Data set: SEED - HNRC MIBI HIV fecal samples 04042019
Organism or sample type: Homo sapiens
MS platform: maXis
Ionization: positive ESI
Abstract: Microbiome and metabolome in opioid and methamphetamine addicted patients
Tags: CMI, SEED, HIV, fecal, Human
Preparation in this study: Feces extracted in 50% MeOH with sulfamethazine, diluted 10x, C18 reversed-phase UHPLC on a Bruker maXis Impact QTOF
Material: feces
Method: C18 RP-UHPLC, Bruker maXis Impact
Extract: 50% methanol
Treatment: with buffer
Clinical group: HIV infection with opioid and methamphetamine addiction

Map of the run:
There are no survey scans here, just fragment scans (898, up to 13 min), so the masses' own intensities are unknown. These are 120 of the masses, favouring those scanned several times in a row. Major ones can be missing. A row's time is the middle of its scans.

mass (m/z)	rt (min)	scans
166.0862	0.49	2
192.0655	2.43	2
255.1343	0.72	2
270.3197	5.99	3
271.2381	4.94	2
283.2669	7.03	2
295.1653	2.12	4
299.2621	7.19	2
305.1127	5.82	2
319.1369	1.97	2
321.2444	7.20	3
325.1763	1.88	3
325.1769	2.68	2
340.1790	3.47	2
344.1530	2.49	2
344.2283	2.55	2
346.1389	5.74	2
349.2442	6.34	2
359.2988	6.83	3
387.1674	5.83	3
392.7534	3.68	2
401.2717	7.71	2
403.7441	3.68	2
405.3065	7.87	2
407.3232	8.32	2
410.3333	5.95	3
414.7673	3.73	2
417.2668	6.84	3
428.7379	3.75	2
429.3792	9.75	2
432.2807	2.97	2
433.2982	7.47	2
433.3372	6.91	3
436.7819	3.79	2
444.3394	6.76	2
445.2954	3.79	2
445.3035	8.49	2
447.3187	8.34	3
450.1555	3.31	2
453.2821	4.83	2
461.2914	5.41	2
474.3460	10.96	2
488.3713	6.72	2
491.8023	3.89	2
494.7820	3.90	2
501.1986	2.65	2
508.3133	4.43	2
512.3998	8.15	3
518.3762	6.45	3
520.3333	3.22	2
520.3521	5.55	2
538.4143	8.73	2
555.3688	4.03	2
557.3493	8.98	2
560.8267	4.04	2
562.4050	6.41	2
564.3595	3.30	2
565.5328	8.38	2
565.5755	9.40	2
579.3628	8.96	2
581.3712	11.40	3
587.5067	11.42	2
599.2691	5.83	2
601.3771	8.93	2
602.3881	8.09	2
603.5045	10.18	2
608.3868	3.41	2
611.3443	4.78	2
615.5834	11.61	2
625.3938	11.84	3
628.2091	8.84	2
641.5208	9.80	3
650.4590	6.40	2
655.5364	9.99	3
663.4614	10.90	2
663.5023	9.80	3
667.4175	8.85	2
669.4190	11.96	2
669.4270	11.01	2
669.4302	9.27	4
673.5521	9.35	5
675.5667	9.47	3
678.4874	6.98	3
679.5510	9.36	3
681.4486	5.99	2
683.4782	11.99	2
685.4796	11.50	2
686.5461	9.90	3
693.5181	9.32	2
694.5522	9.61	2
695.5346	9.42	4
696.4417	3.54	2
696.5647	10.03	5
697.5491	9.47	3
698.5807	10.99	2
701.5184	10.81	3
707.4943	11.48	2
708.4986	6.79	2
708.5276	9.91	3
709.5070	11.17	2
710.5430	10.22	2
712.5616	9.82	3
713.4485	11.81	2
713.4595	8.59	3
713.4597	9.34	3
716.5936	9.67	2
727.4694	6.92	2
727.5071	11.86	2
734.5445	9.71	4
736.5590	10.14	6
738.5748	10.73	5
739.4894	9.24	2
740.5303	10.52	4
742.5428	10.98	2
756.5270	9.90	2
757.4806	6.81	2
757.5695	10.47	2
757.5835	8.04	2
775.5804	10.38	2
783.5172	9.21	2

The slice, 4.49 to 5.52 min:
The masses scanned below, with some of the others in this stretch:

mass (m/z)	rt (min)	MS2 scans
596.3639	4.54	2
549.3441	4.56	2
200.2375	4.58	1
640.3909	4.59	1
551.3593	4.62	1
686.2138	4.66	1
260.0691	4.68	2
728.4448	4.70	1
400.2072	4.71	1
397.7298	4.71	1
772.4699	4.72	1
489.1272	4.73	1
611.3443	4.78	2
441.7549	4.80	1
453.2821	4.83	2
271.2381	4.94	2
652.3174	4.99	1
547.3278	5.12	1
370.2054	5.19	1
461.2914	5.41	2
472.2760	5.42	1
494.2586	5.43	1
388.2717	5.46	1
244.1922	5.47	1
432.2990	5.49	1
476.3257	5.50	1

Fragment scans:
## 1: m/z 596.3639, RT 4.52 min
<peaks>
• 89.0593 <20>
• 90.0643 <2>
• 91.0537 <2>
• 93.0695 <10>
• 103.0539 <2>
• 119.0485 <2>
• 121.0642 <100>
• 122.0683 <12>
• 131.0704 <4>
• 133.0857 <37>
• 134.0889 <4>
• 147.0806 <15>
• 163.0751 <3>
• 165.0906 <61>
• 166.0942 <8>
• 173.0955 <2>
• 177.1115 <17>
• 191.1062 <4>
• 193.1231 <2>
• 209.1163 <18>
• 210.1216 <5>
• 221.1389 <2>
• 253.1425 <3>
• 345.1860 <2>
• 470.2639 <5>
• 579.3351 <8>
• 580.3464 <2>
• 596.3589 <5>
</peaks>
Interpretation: [M+NH4]+ of C28H50O12, probably OCCOCCOCCOCCOCCOCCOCCOCCOCCOCCOCCOc1ccccc1. Estimated probability 0.75. Class: Phenol ethers.
Fragment ions: 89.0593 C4H9O2+ (*CCOCCO); 93.0695 C7H9+; 121.0642 C8H9O+ (*CCOc1ccccc1); 133.0857 C6H13O3+ (*CCOCCOCCO); 147.0806 C10H11O+; 165.0906 C10H13O2+ (*CCOCCOc1ccccc1); 177.1115 C8H17O4+ (*CCOCCOCCOCCO); 209.1163 C12H17O3+ (*CCOCCOCCOc1ccccc1); 470.2639 C20H40NO11+; 579.3351 C28H51O12+ loss of NH3; 596.3589 C28H54NO12+ precursor
Possible structures for C28H50O12 [M+NH4]+ (probability): OCCOCCOCCOCCOCCOCCOCCOCCOCCOCCOCCOc1ccccc1, p=75%; none of these, p=25%

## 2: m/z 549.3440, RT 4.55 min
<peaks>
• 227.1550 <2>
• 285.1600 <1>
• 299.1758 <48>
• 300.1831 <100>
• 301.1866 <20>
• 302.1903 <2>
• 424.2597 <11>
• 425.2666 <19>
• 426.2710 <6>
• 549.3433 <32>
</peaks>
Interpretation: C32H45N4O4+; most likely C32H44N4O4 as [M+H]+. No structure assigned. A better scan would help confirm this. Estimated probability 0.88.
Fragment ions: 299.1758 C18H23N2O2+; 425.2666 C27H37O4+; 549.3433 C32H45N4O4+ precursor

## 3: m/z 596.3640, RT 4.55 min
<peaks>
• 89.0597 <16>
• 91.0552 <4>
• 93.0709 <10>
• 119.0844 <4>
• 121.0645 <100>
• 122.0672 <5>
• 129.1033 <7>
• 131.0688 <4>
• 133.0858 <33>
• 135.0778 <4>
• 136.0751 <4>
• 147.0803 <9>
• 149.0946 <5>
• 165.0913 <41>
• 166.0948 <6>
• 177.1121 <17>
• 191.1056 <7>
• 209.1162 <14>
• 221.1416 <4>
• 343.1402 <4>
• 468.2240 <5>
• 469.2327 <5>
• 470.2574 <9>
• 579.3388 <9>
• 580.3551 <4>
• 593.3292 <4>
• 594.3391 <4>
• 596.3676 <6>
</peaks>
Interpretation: [M+NH4]+ of C28H50O12, probably OCCOCCOCCOCCOCCOCCOCCOCCOCCOCCOCCOc1ccccc1. Estimated probability 0.74. Class: Phenol ethers.
Fragment ions: 89.0597 C4H9O2+ (*CCOCCO); 91.0552 C7H7+; 93.0709 C7H9+; 121.0645 C8H9O+ (*CCOc1ccccc1); 133.0858 C6H13O3+ (*CCOCCOCCO); 147.0803 C10H11O+; 149.0946 C10H13O+; 165.0913 C10H13O2+ (*CCOCCOc1ccccc1); 177.1121 C8H17O4+ (*CCOCCOCCOCCO); 191.1056 C12H15O2+; 209.1162 C12H17O3+ (*CCOCCOCCOc1ccccc1); 469.2327 C20H37O12+; 470.2574 C20H40NO11+; 579.3388 C28H51O12+ loss of NH3; 596.3676 C28H54NO12+ precursor
Possible structures for C28H50O12 [M+NH4]+ (probability): OCCOCCOCCOCCOCCOCCOCCOCCOCCOCCOCCOc1ccccc1, p=74%; none of these, p=26%

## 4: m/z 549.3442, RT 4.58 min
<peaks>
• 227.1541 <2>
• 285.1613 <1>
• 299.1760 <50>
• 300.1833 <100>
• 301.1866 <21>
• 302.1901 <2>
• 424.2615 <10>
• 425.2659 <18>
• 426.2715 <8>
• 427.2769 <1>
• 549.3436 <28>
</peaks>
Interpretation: C32H45N4O4+; most likely C32H44N4O4 as [M+H]+. No structure assigned. Estimated probability 0.88. Class: Tetrapyrroles and derivatives. A better scan would help confirm this.
Fragment ions: 299.1760 C18H23N2O2+; 425.2659 C27H37O4+; 549.3436 C32H45N4O4+ precursor

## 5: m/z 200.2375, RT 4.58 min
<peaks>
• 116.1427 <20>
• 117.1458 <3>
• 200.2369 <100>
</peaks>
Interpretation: Ion formula C13H30N+; adduct and structure open. Estimated probability 1.00. Class: Organonitrogen compounds.
Fragment ions: 116.1427 C7H18N+ loss of C6H12; 200.2369 C13H30N+ precursor

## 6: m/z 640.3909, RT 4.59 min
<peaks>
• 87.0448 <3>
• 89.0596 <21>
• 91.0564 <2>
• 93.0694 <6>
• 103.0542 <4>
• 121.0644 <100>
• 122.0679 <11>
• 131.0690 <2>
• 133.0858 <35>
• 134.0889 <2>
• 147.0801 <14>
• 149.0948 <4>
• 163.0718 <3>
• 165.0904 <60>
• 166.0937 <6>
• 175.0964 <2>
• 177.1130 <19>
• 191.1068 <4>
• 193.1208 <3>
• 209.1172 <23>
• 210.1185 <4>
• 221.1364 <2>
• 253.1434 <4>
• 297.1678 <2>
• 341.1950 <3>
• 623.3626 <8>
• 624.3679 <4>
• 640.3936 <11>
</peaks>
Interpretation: [M+NH4]+ of C30H54O13, probably OCCOCCOCCOCCOCCOCCOCCOCCOCCOCCOCCOCCOc1ccccc1. Estimated probability 0.74. Class: Phenol ethers.
Fragment ions: 89.0596 C4H9O2+ (*CCOCCO); 93.0694 C7H9+; 103.0542 C8H7+; 121.0644 C8H9O+ (*CCOc1ccccc1); 133.0858 C6H13O3+ (*CCOCCOCCO); 147.0801 C10H11O+; 165.0904 C10H13O2+ (*CCOCCOc1ccccc1); 177.1130 C8H17O4+ (*CCOCCOCCOCCO); 209.1172 C12H17O3+ (*CCOCCOCCOc1ccccc1); 623.3626 C30H55O13+ loss of NH3; 640.3936 C30H58NO13+ precursor
Possible structures for C30H54O13 [M+NH4]+ (probability): OCCOCCOCCOCCOCCOCCOCCOCCOCCOCCOCCOCCOc1ccccc1, p=74%; none of these, p=26%

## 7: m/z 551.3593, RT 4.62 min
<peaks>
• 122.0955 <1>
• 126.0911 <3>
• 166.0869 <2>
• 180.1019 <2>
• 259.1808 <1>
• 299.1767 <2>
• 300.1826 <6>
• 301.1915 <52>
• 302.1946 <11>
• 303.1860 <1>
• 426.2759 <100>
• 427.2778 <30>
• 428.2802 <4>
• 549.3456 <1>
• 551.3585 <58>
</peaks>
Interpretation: Ion formula probably C32H47N4O4+. Estimated probability 0.50.
Fragment ions: 301.1915 C18H25N2O2+; 551.3585 C32H47N4O4+ precursor

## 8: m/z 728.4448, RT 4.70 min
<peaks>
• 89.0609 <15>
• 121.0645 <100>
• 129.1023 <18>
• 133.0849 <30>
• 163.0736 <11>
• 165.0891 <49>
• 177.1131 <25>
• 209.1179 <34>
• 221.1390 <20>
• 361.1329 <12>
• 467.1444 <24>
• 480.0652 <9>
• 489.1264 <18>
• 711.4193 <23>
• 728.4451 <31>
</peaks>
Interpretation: Tentatively OCCOCCOCCOCCOCCOCCOCCOCCOCCOCCOCCOCCOCCOCCOc1ccccc1 (C34H62O15, [M+NH4]+). Estimated probability 0.65. Class: Phenol ethers.
Fragment ions: 89.0609 C4H9O2+; 121.0645 C8H9O+; 133.0849 C6H13O3+; 163.0736 C10H11O2+; 177.1131 C8H17O4+; 209.1179 C12H17O3+; 221.1390 C10H21O5+; 711.4193 C34H63O15+ loss of NH3; 728.4451 C34H66NO15+ precursor
Possible structures for C34H62O15 [M+NH4]+ (probability): OCCOCCOCCOCCOCCOCCOCCOCCOCCOCCOCCOCCOCCOCCOc1ccccc1, p=65%; none of these, p=35%

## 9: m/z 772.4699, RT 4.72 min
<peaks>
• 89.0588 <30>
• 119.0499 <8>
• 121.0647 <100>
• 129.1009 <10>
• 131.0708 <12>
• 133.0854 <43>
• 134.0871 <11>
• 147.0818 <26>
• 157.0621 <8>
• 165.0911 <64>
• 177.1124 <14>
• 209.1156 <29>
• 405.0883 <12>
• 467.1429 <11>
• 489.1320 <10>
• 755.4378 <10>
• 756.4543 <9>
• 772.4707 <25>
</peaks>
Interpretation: [M+NH4]+ of C36H66O16, probably OCCOCCOCCOCCOCCOCCOCCOCCOCCOCCOCCOCCOCCOCCOCCOc1ccccc1. Estimated probability 0.73. Class: Phenol ethers.
Fragment ions: 89.0588 C4H9O2+ (*CCOCCO); 119.0499 C8H7O+; 121.0647 C8H9O+ (*CCOc1ccccc1); 131.0708 C6H11O3+; 133.0854 C6H13O3+ (*CCOCCOCCO); 147.0818 C10H11O+; 165.0911 C10H13O2+ (*CCOCCOc1ccccc1); 177.1124 C8H17O4+ (*CCOCCOCCOCCO); 209.1156 C12H17O3+ (*CCOCCOCCOc1ccccc1); 755.4378 C36H67O16+ loss of NH3; 772.4707 C36H70NO16+ precursor
Possible structures for C36H66O16 [M+NH4]+ (probability): OCCOCCOCCOCCOCCOCCOCCOCCOCCOCCOCCOCCOCCOCCOCCOc1ccccc1, p=73%; none of these, p=27%

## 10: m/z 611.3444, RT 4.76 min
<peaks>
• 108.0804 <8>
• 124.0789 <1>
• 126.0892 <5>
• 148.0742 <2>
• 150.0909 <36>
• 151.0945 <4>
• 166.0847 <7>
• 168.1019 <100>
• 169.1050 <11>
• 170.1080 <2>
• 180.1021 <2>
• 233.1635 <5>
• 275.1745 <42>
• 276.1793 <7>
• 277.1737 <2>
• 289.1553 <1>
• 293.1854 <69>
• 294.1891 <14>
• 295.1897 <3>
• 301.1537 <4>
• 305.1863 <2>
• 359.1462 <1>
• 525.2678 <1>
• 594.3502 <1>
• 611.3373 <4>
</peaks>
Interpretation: Ion formula probably C33H47N4O7+. Estimated probability 0.85. Class: Tetrapyrroles and derivatives.
Fragment ions: 108.0804 C7H10N+; 150.0909 C9H12NO+; 168.1019 C9H14NO2+

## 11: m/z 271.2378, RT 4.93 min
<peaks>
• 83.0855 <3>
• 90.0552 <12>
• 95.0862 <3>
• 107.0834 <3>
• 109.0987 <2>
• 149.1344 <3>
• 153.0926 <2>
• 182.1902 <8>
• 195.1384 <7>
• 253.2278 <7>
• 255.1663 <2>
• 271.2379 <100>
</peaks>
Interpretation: Ion formula probably C15H31N2O2+. Estimated probability 0.73.
Fragment ions: 83.0855 C6H11+; 90.0552 C3H8NO2+; 95.0862 C7H11+; 107.0834 C3H11N2O2+; 149.1344 C11H17+; 182.1902 C12H24N+ loss of C3H7NO2; 253.2278 C15H29N2O+ loss of H2O; 271.2379 C15H31N2O2+ precursor

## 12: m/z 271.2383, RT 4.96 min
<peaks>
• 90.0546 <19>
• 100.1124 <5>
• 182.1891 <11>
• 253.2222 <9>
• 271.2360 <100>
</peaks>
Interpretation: Ion formula probably C15H31N2O2+. A better scan would help confirm this. Estimated probability 0.72.
Fragment ions: 90.0546 C3H8NO2+; 100.1124 C6H14N+; 182.1891 C12H24N+ loss of C3H7NO2; 271.2360 C15H31N2O2+ precursor

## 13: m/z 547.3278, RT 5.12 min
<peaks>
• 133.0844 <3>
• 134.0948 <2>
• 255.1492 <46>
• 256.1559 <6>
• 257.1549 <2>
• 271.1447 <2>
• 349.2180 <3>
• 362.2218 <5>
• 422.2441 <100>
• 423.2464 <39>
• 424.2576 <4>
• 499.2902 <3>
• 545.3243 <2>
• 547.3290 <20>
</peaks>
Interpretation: C32H43N4O4+; most likely C32H42N4O4 as [M+H]+. No structure assigned. Estimated probability 0.80.
Fragment ions: 255.1492 C16H19N2O+; 256.1559 C13H22NO4+; 362.2218 C23H28N3O+; 424.2576 C25H34N3O3+

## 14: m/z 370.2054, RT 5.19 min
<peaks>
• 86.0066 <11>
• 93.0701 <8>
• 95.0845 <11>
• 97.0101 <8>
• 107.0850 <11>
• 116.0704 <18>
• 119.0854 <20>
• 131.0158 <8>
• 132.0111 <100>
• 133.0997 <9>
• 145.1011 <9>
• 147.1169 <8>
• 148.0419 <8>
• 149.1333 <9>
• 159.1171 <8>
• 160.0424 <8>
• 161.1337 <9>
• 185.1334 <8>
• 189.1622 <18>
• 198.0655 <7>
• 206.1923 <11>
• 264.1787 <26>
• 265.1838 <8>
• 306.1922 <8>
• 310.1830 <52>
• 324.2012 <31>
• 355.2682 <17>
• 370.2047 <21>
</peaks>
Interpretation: Ion formula probably C19H32NO4S+. Estimated probability 0.61.
Fragment ions: 86.0066 C3H4NS+; 93.0701 C7H9+; 95.0845 C7H11+; 97.0101 C5H5S+; 107.0850 C8H11+; 116.0704 C5H10NO2+; 119.0854 C9H11+; 131.0158 C5H7O2S+; 132.0111 C4H6NO2S+; 133.0997 C10H13+; 145.1011 C11H13+; 147.1169 C11H15+; 148.0419 C5H10NO2S+; 149.1333 C11H17+; 159.1171 C12H15+; 160.0424 C6H10NO2S+; 161.1337 C12H17+; 185.1334 C14H17+; 189.1622 C14H21+; 206.1923 C14H24N+; 264.1787 C16H26NS+; 306.1922 C18H28NOS+ loss of CH2O2 + H2O; 310.1830 C17H28NO2S+ loss of C2H4O2; 324.2012 C18H30NO2S+ loss of CH2O2; 370.2047 C19H32NO4S+ precursor

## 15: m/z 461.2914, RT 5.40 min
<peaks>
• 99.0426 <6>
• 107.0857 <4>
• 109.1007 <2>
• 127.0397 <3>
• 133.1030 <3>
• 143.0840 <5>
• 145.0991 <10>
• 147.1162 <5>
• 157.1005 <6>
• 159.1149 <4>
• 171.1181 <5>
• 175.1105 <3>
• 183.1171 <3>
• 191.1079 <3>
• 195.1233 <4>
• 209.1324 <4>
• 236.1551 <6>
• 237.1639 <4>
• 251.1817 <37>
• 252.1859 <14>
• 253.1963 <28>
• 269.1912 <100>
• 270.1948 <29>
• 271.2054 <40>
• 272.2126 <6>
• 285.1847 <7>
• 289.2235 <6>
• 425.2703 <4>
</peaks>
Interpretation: C27H41O6+; most likely C27H40O6 as [M+H]+. No structure assigned. Estimated probability 0.72. Class: Steroids and steroid derivatives.
Fragment ions: 99.0426 C5H7O2+; 107.0857 C8H11+; 143.0840 C11H11+; 147.1162 C11H15+; 157.1005 C12H13+; 171.1181 C13H15+; 237.1639 C18H21+; 251.1817 C19H23+; 253.1963 C19H25+; 269.1912 C19H25O+; 271.2054 C19H27O+; 285.1847 C19H25O2+; 425.2703 C27H37O4+ loss of 2 H2O

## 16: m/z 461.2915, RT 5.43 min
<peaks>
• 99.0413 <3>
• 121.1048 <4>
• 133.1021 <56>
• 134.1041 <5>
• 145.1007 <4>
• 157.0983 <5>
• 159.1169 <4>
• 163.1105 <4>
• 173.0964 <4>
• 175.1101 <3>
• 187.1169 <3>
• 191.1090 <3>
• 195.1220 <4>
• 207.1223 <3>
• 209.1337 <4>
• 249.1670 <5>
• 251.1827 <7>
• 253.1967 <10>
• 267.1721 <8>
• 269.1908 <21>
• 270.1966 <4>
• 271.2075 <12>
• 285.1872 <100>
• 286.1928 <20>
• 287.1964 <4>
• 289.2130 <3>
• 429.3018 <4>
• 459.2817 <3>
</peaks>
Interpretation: Ion formula probably C27H41O6+. A better scan would help confirm this. Estimated probability 0.74.
Fragment ions: 133.1021 C10H13+; 163.1105 C11H15O+; 195.1220 C8H19O5+; 253.1967 C19H25+; 267.1721 C19H23O+; 269.1908 C19H25O+; 271.2075 C19H27O+; 285.1872 C19H25O2+

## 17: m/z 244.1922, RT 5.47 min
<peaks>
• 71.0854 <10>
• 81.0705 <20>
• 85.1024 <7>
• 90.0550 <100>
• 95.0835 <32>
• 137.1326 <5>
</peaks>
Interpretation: C13H26NO3+; most likely C13H25NO3 as [M+H]+. No structure assigned. Estimated probability 0.99. Class: Carboxylic acids and derivatives.
Fragment ions: 71.0854 C5H11+; 81.0705 C6H9+; 85.1024 C6H13+; 90.0550 C3H8NO2+; 137.1326 C10H17+
Possible structures for C13H25NO3 [M+H]+ (probability): Ala-C10:0, CCCCCCCCCC(=O)NC(C)C(=O)O, p=24%; none of these, p=76%

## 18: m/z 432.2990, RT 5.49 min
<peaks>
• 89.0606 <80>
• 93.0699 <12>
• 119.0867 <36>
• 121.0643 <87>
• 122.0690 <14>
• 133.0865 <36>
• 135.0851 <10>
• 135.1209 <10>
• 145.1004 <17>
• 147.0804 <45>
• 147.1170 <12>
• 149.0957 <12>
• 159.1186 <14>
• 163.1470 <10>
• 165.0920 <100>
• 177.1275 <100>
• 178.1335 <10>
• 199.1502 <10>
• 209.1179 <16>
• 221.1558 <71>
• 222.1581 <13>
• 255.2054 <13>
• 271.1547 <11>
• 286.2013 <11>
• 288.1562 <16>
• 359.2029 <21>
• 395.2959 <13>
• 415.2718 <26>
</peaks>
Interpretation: C22H42NO7+; most likely C22H38O7 as [M+NH4]+. No structure assigned. A better scan would help confirm this. Estimated probability 0.80.
Fragment ions: 89.0606 C4H9O2+; 93.0699 C7H9+; 119.0867 C9H11+; 121.0643 C8H9O+; 133.0865 C6H13O3+; 145.1004 C11H13+; 147.0804 C10H11O+; 147.1170 C11H15+; 149.0957 C10H13O+; 159.1186 C12H15+; 163.1470 C12H19+; 165.0920 C10H13O2+; 177.1275 C12H17O+; 199.1502 C15H19+; 209.1179 C12H17O3+; 221.1558 C14H21O2+; 271.1547 C14H23O5+; 286.2013 C15H28NO4+; 359.2029 C18H31O7+ loss of C4H11N; 415.2718 C22H39O7+ loss of NH3
Possible structures for C22H38O7 [M+NH4]+ (probability): CC(C)(C)c1ccc(OCCOCCOCCOCCOCCOCCO)cc1 (in silico), p=10%; none of these, p=90%

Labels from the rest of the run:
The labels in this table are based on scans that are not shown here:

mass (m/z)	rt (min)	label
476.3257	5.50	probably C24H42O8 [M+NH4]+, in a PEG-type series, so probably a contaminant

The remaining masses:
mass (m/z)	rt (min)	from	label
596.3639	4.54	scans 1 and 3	likely OCCOCCOCCOCCOCCOCCOCCOCCOCCOCCOCCOc1ccccc1, C28H50O12 [M+NH4]+, usually a lab contaminant
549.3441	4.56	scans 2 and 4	probably C32H44N4O4 [M+H]+
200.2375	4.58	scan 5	C13H30N+
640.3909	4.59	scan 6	likely OCCOCCOCCOCCOCCOCCOCCOCCOCCOCCOCCOCCOc1ccccc1, C30H54O13 [M+NH4]+, usually a lab contaminant
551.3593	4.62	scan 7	tentatively C32H47N4O4+
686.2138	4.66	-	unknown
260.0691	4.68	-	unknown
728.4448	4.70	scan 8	tentatively OCCOCCOCCOCCOCCOCCOCCOCCOCCOCCOCCOCCOCCOCCOc1ccccc1, C34H62O15 [M+NH4]+, usually a lab contaminant
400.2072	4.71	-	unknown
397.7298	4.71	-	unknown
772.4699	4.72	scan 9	likely OCCOCCOCCOCCOCCOCCOCCOCCOCCOCCOCCOCCOCCOCCOCCOc1ccccc1, C36H66O16 [M+NH4]+, usually a lab contaminant
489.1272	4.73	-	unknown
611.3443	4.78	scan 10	tentatively C33H47N4O7+
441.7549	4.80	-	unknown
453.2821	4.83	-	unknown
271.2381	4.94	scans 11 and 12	tentatively C15H31N2O2+
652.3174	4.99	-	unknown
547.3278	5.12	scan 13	probably C32H42N4O4 [M+H]+
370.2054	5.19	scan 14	tentatively C19H32NO4S+
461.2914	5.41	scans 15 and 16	probably C27H40O6 [M+H]+
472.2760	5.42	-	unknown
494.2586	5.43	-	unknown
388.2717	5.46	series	probably an ethoxylated polymer, one of a series 44.026 Da apart in neutral mass
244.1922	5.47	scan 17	probably C13H25NO3 [M+H]+
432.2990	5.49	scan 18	probably C22H38O7 [M+NH4]+, in a PEG-type series, so probably a contaminant